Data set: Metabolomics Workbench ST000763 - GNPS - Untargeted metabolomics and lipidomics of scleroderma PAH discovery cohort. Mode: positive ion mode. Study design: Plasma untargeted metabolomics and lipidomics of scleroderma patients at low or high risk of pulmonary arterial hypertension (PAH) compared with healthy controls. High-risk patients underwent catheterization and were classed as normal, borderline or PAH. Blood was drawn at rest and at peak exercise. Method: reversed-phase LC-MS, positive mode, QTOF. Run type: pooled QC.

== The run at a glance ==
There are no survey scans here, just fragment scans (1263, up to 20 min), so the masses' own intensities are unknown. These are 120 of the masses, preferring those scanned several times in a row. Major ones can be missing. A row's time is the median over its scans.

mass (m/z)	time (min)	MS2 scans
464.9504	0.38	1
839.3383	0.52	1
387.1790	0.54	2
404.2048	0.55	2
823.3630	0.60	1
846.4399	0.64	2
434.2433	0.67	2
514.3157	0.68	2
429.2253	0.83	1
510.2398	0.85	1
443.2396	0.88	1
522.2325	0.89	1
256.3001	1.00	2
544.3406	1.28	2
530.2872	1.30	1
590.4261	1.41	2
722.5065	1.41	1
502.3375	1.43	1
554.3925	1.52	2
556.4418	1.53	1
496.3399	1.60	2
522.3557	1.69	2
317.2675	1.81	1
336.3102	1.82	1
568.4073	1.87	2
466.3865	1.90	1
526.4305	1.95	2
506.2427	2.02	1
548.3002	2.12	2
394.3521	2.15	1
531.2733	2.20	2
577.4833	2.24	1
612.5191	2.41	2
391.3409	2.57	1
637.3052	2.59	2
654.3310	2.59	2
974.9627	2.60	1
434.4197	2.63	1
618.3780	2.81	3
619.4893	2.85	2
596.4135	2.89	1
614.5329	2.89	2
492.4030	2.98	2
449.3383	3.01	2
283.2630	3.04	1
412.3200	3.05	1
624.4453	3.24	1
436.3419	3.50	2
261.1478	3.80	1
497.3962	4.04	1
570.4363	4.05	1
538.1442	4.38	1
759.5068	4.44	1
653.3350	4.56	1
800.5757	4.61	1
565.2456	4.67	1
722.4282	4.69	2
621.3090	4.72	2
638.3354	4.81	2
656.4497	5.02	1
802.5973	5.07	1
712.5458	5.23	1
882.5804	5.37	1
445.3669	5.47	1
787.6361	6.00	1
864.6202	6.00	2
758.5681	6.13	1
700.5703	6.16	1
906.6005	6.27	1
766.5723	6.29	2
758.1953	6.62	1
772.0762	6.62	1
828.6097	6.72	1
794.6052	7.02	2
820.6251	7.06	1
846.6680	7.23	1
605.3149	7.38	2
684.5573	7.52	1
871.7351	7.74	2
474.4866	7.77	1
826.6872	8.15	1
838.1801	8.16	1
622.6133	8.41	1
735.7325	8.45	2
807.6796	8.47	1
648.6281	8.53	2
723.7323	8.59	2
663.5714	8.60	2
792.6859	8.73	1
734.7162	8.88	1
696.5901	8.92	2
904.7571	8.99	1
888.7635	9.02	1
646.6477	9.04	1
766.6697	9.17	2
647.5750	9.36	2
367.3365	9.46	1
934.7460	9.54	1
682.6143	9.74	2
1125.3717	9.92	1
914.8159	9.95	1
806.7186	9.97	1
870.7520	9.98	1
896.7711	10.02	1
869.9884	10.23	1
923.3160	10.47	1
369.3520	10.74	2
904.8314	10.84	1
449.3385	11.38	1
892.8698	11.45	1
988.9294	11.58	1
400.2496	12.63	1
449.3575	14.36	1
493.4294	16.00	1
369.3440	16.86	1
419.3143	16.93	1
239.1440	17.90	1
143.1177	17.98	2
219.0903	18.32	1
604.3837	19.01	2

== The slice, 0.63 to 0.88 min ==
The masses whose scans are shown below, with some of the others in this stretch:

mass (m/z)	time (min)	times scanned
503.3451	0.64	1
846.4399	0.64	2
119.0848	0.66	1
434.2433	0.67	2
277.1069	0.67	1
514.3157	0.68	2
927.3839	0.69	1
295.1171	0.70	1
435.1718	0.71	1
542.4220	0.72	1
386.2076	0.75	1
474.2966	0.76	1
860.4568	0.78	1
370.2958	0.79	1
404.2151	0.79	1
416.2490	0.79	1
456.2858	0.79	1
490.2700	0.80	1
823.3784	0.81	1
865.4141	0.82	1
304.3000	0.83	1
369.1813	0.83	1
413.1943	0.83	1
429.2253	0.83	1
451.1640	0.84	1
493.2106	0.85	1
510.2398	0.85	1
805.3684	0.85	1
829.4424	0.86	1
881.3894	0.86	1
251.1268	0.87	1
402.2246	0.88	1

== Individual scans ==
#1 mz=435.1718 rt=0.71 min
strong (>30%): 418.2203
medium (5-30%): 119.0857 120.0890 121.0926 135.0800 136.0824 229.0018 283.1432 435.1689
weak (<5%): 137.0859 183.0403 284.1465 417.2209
Best ion formula, uncertain: C19H33O7P2+. Much of the strong signal is not assigned to this ion.

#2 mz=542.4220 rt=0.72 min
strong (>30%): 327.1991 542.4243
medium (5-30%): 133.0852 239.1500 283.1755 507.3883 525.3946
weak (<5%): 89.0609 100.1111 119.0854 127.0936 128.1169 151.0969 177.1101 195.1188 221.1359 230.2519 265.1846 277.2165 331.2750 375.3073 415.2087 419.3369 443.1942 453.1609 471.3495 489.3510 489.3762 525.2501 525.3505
Precursor loses NH3 to 525.3946, H2O + NH3 to 507.3883. Small ions: 119.0854 C9H11+. No formula scored well. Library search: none.

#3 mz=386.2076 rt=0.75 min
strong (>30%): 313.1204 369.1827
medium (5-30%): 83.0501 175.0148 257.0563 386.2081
Best ion formula, uncertain: C19H33NO5P+. Estimated probability 0.57.
Peaks: 83.0501 C5H7O+; 175.0148 C6H8O4P+; 257.0563 C11H14O5P+; 313.1204 C15H22O5P+ (C4H11N lost); 369.1827 C19H30O5P+ (NH3 lost); 386.2081 C19H33NO5P+ precursor

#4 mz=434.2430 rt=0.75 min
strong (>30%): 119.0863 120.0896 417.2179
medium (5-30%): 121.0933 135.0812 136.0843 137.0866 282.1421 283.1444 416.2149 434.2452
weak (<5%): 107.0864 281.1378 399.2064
Precursor loses NH3 to 417.2179. Candidate ion formulas, none certain: C26H32N3O3+ 0.85. Top candidate: [M+H]+ of C26H31N3O3. If C26H32N3O3+: assigned product ions: 417.2179 C26H29N2O3+, 283.1444 C17H19N2O2+, 135.0812 C9H11O+, 119.0863 C9H11+, 107.0864 C8H11+. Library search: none.

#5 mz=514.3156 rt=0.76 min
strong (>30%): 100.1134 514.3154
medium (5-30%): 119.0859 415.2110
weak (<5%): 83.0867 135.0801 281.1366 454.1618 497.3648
Small ions: 119.0859 C9H11+, 83.0867 C6H11+. No formula scored well. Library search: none.

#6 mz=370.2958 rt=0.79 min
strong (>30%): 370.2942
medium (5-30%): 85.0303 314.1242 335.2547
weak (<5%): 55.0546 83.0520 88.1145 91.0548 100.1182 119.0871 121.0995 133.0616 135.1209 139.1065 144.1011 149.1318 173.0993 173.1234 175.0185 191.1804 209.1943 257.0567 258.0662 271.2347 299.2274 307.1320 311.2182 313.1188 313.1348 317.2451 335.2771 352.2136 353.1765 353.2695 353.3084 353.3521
Best ion formula, uncertain: C21H40NO4+. This spectrum alone may not be enough to confirm it.

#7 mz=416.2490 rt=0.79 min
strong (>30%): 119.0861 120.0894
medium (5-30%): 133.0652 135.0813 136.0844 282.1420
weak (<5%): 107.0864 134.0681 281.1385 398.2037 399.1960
Small ions: 135.0813 C9H11O+, 119.0861 C9H11+. No formula scored well. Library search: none.

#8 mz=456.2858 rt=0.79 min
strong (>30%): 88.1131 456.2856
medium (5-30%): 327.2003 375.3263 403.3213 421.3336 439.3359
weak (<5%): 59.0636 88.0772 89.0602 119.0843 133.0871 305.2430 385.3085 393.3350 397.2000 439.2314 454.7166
Small ions: 133.0871 C6H13O3+, 88.1131 C5H14N+. No formula scored well. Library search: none.

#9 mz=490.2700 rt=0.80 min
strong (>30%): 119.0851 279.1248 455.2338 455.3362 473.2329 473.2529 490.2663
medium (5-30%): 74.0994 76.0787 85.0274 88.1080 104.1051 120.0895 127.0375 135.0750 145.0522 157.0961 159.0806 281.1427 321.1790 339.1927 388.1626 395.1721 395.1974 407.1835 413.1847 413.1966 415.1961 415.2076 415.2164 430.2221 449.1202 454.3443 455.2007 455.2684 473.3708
Precursor loses H2O + NH3 to 455.2338. Small ions: 119.0851 C9H11+. Candidate ion formulas, none certain: C20H46NO8P2+ 0.15. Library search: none.

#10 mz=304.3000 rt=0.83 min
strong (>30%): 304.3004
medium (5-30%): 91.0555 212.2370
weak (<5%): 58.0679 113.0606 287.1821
Composition C21H38N+; not identified further. Estimated probability 0.98. Likely class: Benzene and substituted derivatives. This scan alone may not settle the call.
Peaks: 212.2370 C14H30N+ (C7H8 lost); 304.3004 C21H38N+ precursor

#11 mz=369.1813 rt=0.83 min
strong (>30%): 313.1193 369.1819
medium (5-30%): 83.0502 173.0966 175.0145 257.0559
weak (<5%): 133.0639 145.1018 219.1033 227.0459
Best ion formula, uncertain: C21H25N2O4+. Estimated probability 0.73.
Peaks: 83.0502 C5H7O+; 133.0639 C9H9O+; 173.0966 C12H13O+; 219.1033 C13H15O3+; 227.0459 C12H7N2O3+; 257.0559 C13H9N2O4+; 313.1193 C17H17N2O4+ (C4H8 lost); 369.1819 C21H25N2O4+ precursor

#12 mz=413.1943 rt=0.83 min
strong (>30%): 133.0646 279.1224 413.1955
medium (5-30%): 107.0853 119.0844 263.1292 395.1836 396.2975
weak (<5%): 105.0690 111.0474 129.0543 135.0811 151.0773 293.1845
C24H29O6+; most likely C24H28O6 as [M+H]+. No structure assigned. Estimated probability 0.89.
Peaks: 105.0690 C8H9+; 107.0853 C8H11+; 129.0543 C6H9O3+; 133.0646 C9H9O+; 135.0811 C9H11O+; 263.1292 C15H19O4+; 279.1224 C15H19O5+; 395.1836 C24H27O5+ (H2O lost); 413.1955 C24H29O6+ precursor

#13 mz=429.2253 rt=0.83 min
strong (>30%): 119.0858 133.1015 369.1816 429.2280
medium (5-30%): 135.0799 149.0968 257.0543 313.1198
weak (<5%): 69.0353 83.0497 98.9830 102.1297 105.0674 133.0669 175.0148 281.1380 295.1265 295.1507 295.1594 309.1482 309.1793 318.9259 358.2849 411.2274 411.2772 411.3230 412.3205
Small ions: 149.0968 C10H13O+, 133.1015 C10H13+, 119.0858 C9H11+. No formula scored well. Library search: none.

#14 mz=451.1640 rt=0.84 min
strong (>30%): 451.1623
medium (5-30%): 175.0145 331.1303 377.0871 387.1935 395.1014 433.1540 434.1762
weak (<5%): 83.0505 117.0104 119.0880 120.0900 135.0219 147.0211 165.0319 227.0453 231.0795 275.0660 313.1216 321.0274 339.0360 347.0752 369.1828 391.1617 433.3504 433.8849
Precursor loses H2O to 433.1540, C4H8 to 395.1014. No formula scored well. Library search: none.

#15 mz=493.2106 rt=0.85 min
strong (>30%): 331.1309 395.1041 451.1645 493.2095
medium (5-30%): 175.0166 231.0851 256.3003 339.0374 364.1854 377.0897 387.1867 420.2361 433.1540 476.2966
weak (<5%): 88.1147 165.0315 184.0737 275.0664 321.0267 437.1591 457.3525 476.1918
Best ion formula, uncertain: C22H39O8P2+. This ion alone may not settle the call. Estimated probability 0.62.
Peaks: 175.0166 C6H8O4P+; 377.0897 C15H23O7P2+; 387.1867 C19H33O4P2+; 395.1041 C15H25O8P2+ (C7H14 lost); 433.1540 C19H31O7P2+ (C3H8O lost); 451.1645 C19H33O8P2+ (C3H6 lost); 493.2095 C22H39O8P2+ precursor

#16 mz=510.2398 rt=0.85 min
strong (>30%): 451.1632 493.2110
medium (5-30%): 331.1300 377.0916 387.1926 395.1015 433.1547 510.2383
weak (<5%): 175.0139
C22H42NO8P2+; most likely C22H38O8P2 as [M+NH4]+. No structure assigned. This scan alone may not settle the call. Estimated probability 0.75.
Peaks: 395.1015 C15H25O8P2+; 433.1547 C19H31O7P2+; 451.1632 C19H33O8P2+ (C3H9N lost); 493.2110 C22H39O8P2+ (NH3 lost); 510.2383 C22H42NO8P2+ precursor

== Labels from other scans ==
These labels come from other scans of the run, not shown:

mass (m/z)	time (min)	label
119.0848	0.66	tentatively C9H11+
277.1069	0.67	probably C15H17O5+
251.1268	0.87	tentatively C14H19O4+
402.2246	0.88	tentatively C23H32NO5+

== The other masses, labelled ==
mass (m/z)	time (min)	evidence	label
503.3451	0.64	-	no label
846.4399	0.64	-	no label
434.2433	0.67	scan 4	no label
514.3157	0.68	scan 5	no label
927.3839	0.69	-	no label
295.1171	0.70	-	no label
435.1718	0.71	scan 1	tentatively C19H33O7P2+ (the spectrum may be mixed)
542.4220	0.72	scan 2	no label
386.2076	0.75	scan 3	tentatively C19H33NO5P+
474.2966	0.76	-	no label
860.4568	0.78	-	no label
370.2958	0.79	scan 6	tentatively C21H40NO4+
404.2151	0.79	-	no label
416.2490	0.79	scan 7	no label
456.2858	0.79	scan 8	no label
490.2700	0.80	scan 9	no label
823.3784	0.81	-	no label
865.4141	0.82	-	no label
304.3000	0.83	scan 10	probably C21H38N+
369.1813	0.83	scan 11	tentatively C21H25N2O4+
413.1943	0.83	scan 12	probably C24H28O6 [M+H]+
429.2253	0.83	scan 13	no label
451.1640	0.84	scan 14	no label
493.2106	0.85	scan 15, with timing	probably [M+H]+ of the molecule that gives 510.2398 (C22H38O8P2)
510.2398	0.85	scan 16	probably C22H38O8P2 [M+NH4]+
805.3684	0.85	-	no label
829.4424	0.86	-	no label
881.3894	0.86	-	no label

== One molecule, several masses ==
- At 0.85 min, 2 masses probably come from one molecule, C22H38O8P2: 510.2398 [M+NH4]+ and 493.2106 [M+H]+.